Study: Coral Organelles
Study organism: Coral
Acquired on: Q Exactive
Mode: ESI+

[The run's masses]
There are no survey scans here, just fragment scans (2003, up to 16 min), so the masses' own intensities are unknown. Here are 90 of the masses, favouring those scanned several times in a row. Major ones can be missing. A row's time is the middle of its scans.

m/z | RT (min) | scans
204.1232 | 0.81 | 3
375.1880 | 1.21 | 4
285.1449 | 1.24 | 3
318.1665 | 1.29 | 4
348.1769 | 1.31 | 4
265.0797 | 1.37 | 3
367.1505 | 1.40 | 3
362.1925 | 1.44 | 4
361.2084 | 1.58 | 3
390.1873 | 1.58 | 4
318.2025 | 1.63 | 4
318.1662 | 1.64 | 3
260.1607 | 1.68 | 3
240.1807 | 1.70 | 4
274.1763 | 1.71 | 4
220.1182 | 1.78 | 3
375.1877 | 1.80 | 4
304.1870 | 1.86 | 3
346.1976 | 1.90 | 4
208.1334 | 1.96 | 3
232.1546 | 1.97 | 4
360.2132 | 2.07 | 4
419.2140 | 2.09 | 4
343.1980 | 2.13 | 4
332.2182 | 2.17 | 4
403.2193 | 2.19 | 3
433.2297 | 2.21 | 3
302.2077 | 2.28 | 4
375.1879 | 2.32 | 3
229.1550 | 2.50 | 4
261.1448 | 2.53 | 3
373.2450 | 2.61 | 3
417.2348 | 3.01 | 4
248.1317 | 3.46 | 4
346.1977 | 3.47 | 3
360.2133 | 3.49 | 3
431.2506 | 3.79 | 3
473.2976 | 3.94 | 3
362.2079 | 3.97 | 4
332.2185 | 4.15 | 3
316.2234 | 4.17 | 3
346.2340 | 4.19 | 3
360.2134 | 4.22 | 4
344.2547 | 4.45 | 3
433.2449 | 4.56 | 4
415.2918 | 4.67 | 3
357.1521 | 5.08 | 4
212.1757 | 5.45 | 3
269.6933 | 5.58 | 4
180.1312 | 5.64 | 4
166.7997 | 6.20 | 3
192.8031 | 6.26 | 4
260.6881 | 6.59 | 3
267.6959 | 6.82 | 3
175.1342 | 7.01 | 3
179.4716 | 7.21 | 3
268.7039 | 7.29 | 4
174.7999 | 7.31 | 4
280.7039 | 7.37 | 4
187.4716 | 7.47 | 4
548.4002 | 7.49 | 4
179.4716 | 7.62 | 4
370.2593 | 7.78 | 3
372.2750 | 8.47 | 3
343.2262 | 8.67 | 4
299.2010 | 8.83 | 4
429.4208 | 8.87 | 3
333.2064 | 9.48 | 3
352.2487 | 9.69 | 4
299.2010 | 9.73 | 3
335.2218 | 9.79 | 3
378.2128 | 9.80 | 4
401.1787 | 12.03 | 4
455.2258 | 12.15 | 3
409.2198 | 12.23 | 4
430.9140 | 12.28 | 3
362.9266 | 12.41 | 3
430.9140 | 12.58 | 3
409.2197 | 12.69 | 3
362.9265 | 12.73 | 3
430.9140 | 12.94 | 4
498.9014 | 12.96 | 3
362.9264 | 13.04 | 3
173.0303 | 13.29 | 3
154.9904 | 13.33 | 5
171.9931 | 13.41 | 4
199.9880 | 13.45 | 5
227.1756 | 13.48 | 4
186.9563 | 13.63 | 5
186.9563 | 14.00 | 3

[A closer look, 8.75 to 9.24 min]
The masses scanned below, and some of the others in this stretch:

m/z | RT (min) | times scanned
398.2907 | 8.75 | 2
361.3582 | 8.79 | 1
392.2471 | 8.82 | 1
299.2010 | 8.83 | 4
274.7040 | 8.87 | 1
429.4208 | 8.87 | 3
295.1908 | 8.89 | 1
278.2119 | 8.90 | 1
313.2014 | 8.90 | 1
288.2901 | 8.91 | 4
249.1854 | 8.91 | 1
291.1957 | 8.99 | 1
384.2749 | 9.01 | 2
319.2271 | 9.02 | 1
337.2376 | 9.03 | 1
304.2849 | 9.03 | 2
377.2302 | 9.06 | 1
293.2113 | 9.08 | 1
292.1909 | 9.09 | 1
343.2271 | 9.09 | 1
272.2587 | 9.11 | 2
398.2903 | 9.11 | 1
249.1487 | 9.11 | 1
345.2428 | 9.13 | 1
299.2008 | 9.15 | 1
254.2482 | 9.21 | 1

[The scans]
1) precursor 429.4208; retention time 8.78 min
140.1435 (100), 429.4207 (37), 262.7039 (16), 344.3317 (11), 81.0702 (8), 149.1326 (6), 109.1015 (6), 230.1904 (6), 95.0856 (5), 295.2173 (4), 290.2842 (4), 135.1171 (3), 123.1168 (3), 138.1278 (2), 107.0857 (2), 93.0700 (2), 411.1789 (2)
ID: Tentatively CC(C)=CCNCCCCN(CC=C(C)C)CC1C(C)=CCC2C(C)(C)CCCC12C or a related isomer (C29H52N2, [M+H]+).
Peak formulas, by exact mass: 81.0702: C6H9+; 95.0856: C7H11+; 109.1015: C8H13+; 140.1435: C9H18N+; 149.1326: C11H17+; 230.1904: C16H24N+; 344.3317: C24H42N+ loss of C5H11N; 429.4207: C29H53N2+ (precursor)
Ranked candidates for C29H52N2 [M+H]+: CC(C)=CCNCCCCN(CC=C(C)C)CC1C(C)=CCC2C(C)(C)CCCC12C: 0.34; something else: 0.66

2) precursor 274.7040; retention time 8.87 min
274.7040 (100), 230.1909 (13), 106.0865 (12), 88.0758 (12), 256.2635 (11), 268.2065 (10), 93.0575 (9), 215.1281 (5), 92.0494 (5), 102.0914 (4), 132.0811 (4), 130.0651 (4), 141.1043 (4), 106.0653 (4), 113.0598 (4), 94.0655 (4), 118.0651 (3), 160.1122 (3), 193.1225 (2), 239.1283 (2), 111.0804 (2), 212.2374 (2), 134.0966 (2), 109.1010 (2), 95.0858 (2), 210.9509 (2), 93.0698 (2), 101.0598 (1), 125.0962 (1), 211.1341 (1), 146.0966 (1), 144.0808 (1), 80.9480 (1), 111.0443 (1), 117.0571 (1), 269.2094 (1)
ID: No confident formula. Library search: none.

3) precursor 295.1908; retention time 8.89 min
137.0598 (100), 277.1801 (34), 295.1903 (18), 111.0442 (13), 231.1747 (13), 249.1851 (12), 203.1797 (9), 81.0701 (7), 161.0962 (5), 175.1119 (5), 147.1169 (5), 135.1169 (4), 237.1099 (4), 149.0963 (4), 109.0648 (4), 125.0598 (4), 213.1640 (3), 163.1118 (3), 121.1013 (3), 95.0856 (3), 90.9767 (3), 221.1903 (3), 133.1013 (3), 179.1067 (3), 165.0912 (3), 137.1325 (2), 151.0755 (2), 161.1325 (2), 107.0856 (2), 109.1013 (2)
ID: The ion is C17H27O4+.
Peak formulas, by exact mass: 81.0701: C6H9+; 111.0442: C6H7O2+; 135.1169: C10H15+; 137.0598: C8H9O2+; 147.1169: C11H15+; 161.0962: C11H13O+; 175.1119: C12H15O+; 203.1797: C15H23+ loss of C2H4O4; 231.1747: C16H23O+ loss of CH2O2 + H2O; 249.1851: C16H25O2+ loss of CH2O2; 277.1801: C17H25O3+ loss of H2O; 295.1903: C17H27O4+ (precursor)

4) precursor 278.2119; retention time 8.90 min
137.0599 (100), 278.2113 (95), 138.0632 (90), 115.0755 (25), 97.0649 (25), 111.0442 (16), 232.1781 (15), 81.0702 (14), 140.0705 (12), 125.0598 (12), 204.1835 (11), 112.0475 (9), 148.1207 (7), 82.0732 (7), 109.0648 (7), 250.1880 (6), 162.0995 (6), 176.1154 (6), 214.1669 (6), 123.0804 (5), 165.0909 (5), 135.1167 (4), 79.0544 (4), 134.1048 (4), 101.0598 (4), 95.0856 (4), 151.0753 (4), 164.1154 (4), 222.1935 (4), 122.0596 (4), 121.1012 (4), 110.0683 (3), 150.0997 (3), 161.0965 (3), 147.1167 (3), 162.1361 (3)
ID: The ion is C17H28NO2+.
Peak formulas, by exact mass: 79.0544: C6H7+; 81.0702: C6H9+; 97.0649: C6H9O+; 101.0598: C5H9O2+; 109.0648: C7H9O+; 111.0442: C6H7O2+; 115.0755: C6H11O2+; 123.0804: C8H11O+; 125.0598: C7H9O2+; 135.1167: C10H15+; 137.0599: C8H9O2+; 165.0909: C10H13O2+; 278.2113: C17H28NO2+ (precursor)

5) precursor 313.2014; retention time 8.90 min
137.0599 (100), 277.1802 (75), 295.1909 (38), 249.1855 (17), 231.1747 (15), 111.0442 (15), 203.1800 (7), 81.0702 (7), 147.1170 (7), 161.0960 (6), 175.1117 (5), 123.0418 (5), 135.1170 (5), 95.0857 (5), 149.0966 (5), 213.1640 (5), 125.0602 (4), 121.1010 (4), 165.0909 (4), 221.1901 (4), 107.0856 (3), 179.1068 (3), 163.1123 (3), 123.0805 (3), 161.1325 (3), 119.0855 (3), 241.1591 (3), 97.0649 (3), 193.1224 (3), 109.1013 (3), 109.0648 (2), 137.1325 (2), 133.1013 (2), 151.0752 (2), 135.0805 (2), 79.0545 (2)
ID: The ion is C17H29O5+.
Peak formulas, by exact mass: 81.0702: C6H9+; 95.0857: C7H11+; 111.0442: C6H7O2+; 125.0602: C7H9O2+; 135.1170: C10H15+; 137.0599: C8H9O2+; 147.1170: C11H15+; 149.0966: C10H13O+; 161.0960: C11H13O+; 203.1800: C15H23+; 213.1640: C16H21+; 231.1747: C16H23O+; 249.1855: C16H25O2+ loss of CH2O2 + H2O; 277.1802: C17H25O3+ loss of 2 H2O; 295.1909: C17H27O4+ loss of H2O

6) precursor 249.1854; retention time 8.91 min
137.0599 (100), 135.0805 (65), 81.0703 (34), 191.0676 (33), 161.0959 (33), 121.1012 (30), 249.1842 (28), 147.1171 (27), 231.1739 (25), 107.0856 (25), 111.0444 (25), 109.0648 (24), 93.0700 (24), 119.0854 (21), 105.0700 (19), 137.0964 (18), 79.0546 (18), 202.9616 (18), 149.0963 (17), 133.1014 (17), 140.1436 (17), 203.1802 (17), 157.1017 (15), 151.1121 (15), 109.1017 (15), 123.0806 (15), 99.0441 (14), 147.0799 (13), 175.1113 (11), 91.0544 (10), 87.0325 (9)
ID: The ion is C16H25O2+.
Peak formulas, by exact mass: 79.0546: C6H7+; 81.0703: C6H9+; 91.0544: C7H7+; 93.0700: C7H9+; 99.0441: C5H7O2+; 105.0700: C8H9+; 107.0856: C8H11+; 109.0648: C7H9O+; 109.1017: C8H13+; 111.0444: C6H7O2+; 119.0854: C9H11+; 121.1012: C9H13+; 123.0806: C8H11O+; 133.1014: C10H13+; 135.0805: C9H11O+; 137.0599: C8H9O2+; 137.0964: C9H13O+; 147.0799: C10H11O+; 147.1171: C11H15+; 149.0963: C10H13O+; 151.1121: C10H15O+ loss of C6H10O; 161.0959: C11H13O+ loss of C5H12O; 175.1113: C12H15O+ loss of C4H10O; 203.1802: C15H23+ loss of CH2O2; 231.1739: C16H23O+ loss of H2O; 249.1842: C16H25O2+ (precursor)

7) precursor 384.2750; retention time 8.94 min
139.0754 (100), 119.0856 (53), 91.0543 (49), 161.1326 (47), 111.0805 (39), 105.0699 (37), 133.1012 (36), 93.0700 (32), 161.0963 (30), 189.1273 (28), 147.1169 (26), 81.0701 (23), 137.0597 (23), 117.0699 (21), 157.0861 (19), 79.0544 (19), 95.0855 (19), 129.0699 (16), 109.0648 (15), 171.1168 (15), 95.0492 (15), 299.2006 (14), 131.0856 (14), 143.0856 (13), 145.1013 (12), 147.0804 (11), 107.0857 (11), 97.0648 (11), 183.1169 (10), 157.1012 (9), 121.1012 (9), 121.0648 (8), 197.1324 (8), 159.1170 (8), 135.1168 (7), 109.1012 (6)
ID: The ion is C21H38NO5+.
Peak formulas, by exact mass: 79.0544: C6H7+; 81.0701: C6H9+; 91.0543: C7H7+; 93.0700: C7H9+; 95.0492: C6H7O+; 95.0855: C7H11+; 97.0648: C6H9O+; 105.0699: C8H9+; 107.0857: C8H11+; 109.0648: C7H9O+; 109.1012: C8H13+; 111.0805: C7H11O+; 117.0699: C9H9+; 119.0856: C9H11+; 121.0648: C8H9O+; 121.1012: C9H13+; 129.0699: C10H9+; 131.0856: C10H11+; 133.1012: C10H13+; 135.1168: C10H15+; 137.0597: C8H9O2+; 139.0754: C8H11O2+; 143.0856: C11H11+; 145.1013: C11H13+; 147.0804: C10H11O+; 147.1169: C11H15+; 157.0861: C8H13O3+; 157.1012: C12H13+; 159.1170: C12H15+; 161.0963: C11H13O+; 161.1326: C12H17+; 171.1168: C13H15+; 183.1169: C14H15+; 189.1273: C13H17O+; 197.1324: C15H17+; 299.2006: C20H27O2+

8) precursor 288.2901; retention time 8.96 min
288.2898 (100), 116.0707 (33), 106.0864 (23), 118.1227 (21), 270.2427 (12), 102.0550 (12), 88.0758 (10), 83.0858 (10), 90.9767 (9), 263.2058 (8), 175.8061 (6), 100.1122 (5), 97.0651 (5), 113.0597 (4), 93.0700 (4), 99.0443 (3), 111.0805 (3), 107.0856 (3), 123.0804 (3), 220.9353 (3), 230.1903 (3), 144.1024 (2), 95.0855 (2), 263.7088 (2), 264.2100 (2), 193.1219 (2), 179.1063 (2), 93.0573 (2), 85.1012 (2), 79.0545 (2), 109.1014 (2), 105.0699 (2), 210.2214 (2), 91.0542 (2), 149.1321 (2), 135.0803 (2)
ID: Tentative composition C17H38NO2+.

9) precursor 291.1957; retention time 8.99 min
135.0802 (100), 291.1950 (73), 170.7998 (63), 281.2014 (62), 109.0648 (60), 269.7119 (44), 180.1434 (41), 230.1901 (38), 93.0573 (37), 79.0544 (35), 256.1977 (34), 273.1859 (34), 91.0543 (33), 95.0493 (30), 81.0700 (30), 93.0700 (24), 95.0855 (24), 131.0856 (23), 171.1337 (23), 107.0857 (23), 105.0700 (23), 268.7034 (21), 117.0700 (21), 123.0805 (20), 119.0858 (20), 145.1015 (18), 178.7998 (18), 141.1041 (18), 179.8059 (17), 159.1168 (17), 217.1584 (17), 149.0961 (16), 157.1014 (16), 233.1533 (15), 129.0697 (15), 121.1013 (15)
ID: The ion is C18H27O3+.
Peak formulas, by exact mass: 79.0544: C6H7+; 81.0700: C6H9+; 91.0543: C7H7+; 93.0700: C7H9+; 95.0493: C6H7O+; 95.0855: C7H11+; 105.0700: C8H9+; 107.0857: C8H11+; 109.0648: C7H9O+; 117.0700: C9H9+; 119.0858: C9H11+; 121.1013: C9H13+; 123.0805: C8H11O+; 129.0697: C10H9+; 131.0856: C10H11+; 135.0802: C9H11O+; 145.1015: C11H13+; 149.0961: C10H13O+; 157.1014: C12H13+; 159.1168: C12H15+; 217.1584: C15H21O+ loss of C3H6O2; 233.1533: C15H21O2+ loss of C3H6O; 273.1859: C18H25O2+ loss of H2O; 291.1950: C18H27O3+ (precursor)

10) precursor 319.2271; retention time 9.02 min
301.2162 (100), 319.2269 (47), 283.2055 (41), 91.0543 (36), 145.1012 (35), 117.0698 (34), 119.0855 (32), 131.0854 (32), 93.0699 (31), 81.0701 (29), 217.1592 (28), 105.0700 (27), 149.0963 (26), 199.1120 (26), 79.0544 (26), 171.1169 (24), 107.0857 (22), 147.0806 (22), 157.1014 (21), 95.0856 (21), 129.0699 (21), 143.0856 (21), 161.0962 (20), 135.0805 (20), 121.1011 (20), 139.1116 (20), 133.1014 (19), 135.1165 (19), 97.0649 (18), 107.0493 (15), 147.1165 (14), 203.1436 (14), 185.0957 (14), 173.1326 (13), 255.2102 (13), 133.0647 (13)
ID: The ion is C20H31O3+.
Peak formulas, by exact mass: 79.0544: C6H7+; 81.0701: C6H9+; 91.0543: C7H7+; 93.0699: C7H9+; 95.0856: C7H11+; 97.0649: C6H9O+; 105.0700: C8H9+; 107.0493: C7H7O+; 107.0857: C8H11+; 117.0698: C9H9+; 119.0855: C9H11+; 121.1011: C9H13+; 129.0699: C10H9+; 131.0854: C10H11+; 133.0647: C9H9O+; 133.1014: C10H13+; 135.0805: C9H11O+; 135.1165: C10H15+; 139.1116: C9H15O+; 143.0856: C11H11+; 145.1012: C11H13+; 147.0806: C10H11O+; 147.1165: C11H15+; 149.0963: C10H13O+; 157.1014: C12H13+; 161.0962: C11H13O+; 171.1169: C13H15+; 173.1326: C13H17+; 203.1436: C14H19O+; 217.1592: C15H21O+; 255.2102: C19H27+ loss of CH2O2 + H2O; 283.2055: C20H27O+ loss of 2 H2O; 301.2162: C20H29O2+ loss of H2O; 319.2269: C20H31O3+ (precursor)

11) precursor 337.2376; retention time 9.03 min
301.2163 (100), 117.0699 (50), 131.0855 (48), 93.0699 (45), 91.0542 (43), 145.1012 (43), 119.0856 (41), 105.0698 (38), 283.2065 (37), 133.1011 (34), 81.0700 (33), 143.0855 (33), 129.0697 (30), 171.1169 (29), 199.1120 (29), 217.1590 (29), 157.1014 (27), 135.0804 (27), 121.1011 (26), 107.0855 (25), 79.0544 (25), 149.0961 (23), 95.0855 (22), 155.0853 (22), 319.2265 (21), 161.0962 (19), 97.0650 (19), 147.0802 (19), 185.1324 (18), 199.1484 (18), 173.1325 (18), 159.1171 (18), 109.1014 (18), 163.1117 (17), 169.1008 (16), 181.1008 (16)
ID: The ion is C20H33O4+.
Peak formulas, by exact mass: 79.0544: C6H7+; 81.0700: C6H9+; 91.0542: C7H7+; 93.0699: C7H9+; 95.0855: C7H11+; 97.0650: C6H9O+; 105.0698: C8H9+; 107.0855: C8H11+; 109.1014: C8H13+; 117.0699: C9H9+; 119.0856: C9H11+; 121.1011: C9H13+; 129.0697: C10H9+; 131.0855: C10H11+; 133.1011: C10H13+; 135.0804: C9H11O+; 143.0855: C11H11+; 145.1012: C11H13+; 147.0802: C10H11O+; 149.0961: C10H13O+; 155.0853: C12H11+; 157.1014: C12H13+; 159.1171: C12H15+; 161.0962: C11H13O+; 163.1117: C11H15O+; 169.1008: C13H13+; 171.1169: C13H15+; 173.1325: C13H17+; 181.1008: C14H13+; 185.1324: C14H17+; 217.1590: C15H21O+; 283.2065: C20H27O+ loss of 3 H2O; 301.2163: C20H29O2+ loss of 2 H2O; 319.2265: C20H31O3+ loss of H2O

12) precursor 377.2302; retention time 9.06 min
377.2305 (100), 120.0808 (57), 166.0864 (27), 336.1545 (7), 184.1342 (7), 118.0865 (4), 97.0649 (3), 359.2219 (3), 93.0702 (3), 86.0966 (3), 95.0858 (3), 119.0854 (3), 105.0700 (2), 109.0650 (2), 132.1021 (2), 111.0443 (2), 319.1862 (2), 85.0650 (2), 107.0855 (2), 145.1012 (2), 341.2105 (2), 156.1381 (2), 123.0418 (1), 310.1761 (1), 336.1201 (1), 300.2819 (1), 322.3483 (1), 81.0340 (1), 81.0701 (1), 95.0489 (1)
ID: Low-mass fragments fit 166.0864 C9H12NO2+, 120.0808 C8H10N+, 118.0865 C5H12NO2+, 97.0649 C6H9O+. No confident formula. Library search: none.

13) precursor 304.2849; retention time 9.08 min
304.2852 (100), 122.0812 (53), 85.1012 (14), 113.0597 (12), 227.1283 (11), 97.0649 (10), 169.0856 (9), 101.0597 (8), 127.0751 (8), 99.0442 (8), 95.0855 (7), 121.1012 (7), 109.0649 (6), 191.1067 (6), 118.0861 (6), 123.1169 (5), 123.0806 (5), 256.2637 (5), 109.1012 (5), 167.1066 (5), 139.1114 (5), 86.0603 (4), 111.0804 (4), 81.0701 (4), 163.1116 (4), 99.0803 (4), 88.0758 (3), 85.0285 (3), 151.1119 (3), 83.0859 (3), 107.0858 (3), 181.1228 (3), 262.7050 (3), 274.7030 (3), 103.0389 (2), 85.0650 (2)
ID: Tentative composition C17H38NO3+.
Peak formulas, by exact mass: 81.0701: C6H9+; 83.0859: C6H11+; 85.0285: C4H5O2+; 85.0650: C5H9O+; 85.1012: C6H13+; 86.0603: C4H8NO+; 88.0758: C4H10NO+; 95.0855: C7H11+; 97.0649: C6H9O+; 99.0442: C5H7O2+; 99.0803: C6H11O+; 101.0597: C5H9O2+; 103.0389: C4H7O3+; 107.0858: C8H11+; 109.0649: C7H9O+; 109.1012: C8H13+; 111.0804: C7H11O+; 113.0597: C6H9O2+; 118.0861: C5H12NO2+; 121.1012: C9H13+; 122.0812: C4H12NO3+; 123.0806: C8H11O+; 123.1169: C9H15+; 127.0751: C7H11O2+; 139.1114: C9H15O+; 151.1119: C10H15O+; 256.2637: C16H34NO+ loss of CH4O2; 304.2852: C17H38NO3+ (precursor)
Ranked candidates for C17H37NO3 [M+H]+: N,N-bis(2-hydroxyethyl)tridecan-1-amine oxide, CCCCCCCCCCCCC[N+]([O-])(CCO)CCO: 0.19; something else: 0.81

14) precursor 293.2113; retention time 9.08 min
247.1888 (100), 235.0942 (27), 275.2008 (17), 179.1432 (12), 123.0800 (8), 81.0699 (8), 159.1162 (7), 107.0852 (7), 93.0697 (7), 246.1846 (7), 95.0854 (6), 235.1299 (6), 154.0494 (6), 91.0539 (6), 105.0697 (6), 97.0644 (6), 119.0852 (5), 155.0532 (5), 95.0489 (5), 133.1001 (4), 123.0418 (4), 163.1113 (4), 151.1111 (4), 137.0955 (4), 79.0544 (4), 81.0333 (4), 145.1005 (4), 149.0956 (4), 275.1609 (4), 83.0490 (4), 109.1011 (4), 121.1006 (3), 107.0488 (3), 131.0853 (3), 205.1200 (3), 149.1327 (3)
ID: The ion is C18H29O3+.

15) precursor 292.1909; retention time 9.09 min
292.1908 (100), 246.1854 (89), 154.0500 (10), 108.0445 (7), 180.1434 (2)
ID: Ion C17H26NO3+, likely [M+H]+ of C17H25NO3; structure open.
Peak formulas, by exact mass: 108.0445: C6H6NO+; 154.0500: C7H8NO3+; 246.1854: C16H24NO+ loss of CH2O2; 292.1908: C17H26NO3+ (precursor)

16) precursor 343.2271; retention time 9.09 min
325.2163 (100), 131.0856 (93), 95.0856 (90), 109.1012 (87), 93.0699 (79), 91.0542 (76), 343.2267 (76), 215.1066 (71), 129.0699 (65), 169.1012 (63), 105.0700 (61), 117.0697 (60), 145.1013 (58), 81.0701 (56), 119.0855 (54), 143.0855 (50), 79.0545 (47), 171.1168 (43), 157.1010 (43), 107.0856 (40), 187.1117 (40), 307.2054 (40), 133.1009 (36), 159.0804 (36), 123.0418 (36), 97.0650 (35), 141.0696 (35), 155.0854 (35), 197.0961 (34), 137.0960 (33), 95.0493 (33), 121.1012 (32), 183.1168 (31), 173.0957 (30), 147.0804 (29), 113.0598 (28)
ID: The ion is C22H31O3+.
Peak formulas, by exact mass: 79.0545: C6H7+; 81.0701: C6H9+; 91.0542: C7H7+; 93.0699: C7H9+; 95.0493: C6H7O+; 95.0856: C7H11+; 97.0650: C6H9O+; 105.0700: C8H9+; 107.0856: C8H11+; 109.1012: C8H13+; 113.0598: C6H9O2+; 117.0697: C9H9+; 119.0855: C9H11+; 121.1012: C9H13+; 129.0699: C10H9+; 131.0856: C10H11+; 133.1009: C10H13+; 137.0960: C9H13O+; 141.0696: C11H9+; 143.0855: C11H11+; 145.1013: C11H13+; 147.0804: C10H11O+; 155.0854: C12H11+; 157.1010: C12H13+; 159.0804: C11H11O+; 169.1012: C13H13+; 171.1168: C13H15+; 173.0957: C12H13O+; 183.1168: C14H15+; 187.1117: C13H15O+; 197.0961: C14H13O+; 215.1066: C14H15O2+; 307.2054: C22H27O+ loss of 2 H2O; 325.2163: C22H29O2+ loss of H2O; 343.2267: C22H31O3+ (precursor)

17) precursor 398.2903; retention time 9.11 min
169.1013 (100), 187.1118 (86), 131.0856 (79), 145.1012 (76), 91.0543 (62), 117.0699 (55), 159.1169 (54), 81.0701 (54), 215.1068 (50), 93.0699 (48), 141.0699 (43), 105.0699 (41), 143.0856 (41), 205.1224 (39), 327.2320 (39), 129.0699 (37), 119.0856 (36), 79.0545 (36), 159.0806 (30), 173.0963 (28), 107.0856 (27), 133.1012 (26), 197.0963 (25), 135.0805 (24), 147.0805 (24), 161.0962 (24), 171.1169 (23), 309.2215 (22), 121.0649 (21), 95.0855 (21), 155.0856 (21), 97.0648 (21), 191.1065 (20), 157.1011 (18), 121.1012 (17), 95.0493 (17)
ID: The ion is C22H40NO5+.
Peak formulas, by exact mass: 79.0545: C6H7+; 81.0701: C6H9+; 91.0543: C7H7+; 93.0699: C7H9+; 95.0493: C6H7O+; 95.0855: C7H11+; 97.0648: C6H9O+; 105.0699: C8H9+; 107.0856: C8H11+; 117.0699: C9H9+; 119.0856: C9H11+; 121.0649: C8H9O+; 121.1012: C9H13+; 129.0699: C10H9+; 131.0856: C10H11+; 133.1012: C10H13+; 135.0805: C9H11O+; 141.0699: C11H9+; 143.0856: C11H11+; 145.1012: C11H13+; 147.0805: C10H11O+; 155.0856: C12H11+; 157.1011: C12H13+; 159.0806: C11H11O+; 159.1169: C12H15+; 161.0962: C11H13O+; 169.1013: C13H13+; 171.1169: C13H15+; 173.0963: C12H13O+; 187.1118: C13H15O+; 191.1065: C12H15O2+; 197.0963: C14H13O+; 205.1224: C13H17O2+; 215.1068: C14H15O2+; 309.2215: C22H29O+; 327.2320: C22H31O2+

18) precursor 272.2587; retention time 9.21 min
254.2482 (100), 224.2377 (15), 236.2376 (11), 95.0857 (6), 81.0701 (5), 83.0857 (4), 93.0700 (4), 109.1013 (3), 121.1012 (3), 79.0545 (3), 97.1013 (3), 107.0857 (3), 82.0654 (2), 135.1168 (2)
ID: Ion C16H34NO2+, likely [M+H]+ of C16H33NO2; structure open.
Peak formulas, by exact mass: 81.0701: C6H9+; 83.0857: C6H11+; 95.0857: C7H11+; 224.2377: C15H30N+ loss of CH4O2; 236.2376: C16H30N+ loss of 2 H2O; 254.2482: C16H32NO+ loss of H2O

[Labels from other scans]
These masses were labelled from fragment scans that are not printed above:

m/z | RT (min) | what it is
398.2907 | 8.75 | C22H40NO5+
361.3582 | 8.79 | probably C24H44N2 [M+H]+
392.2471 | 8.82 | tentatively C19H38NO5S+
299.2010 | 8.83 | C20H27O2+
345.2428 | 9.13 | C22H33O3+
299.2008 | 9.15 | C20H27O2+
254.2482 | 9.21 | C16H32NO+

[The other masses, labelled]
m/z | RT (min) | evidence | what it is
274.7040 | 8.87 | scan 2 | unlabelled
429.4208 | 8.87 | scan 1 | tentatively CC(C)=CCNCCCCN(CC=C(C)C)CC1C(C)=CCC2C(C)(C)CCCC12C or an isomer, C29H52N2 [M+H]+
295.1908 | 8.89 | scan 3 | C17H27O4+
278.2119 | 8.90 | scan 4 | C17H28NO2+
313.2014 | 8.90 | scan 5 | C17H29O5+
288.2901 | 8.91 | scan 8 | tentatively C17H38NO2+
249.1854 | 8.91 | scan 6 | C16H25O2+
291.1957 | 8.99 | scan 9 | C18H27O3+
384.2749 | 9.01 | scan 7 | C21H38NO5+
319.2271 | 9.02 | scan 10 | C20H31O3+
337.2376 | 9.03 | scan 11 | C20H33O4+
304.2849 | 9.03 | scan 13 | tentatively C17H38NO3+
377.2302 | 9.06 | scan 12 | unlabelled
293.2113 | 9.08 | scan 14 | probably C18H29O3+
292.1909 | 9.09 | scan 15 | probably C17H25NO3 [M+H]+
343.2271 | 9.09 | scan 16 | C22H31O3+
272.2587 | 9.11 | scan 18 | probably C16H33NO2 [M+H]+
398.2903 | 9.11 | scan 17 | C22H40NO5+
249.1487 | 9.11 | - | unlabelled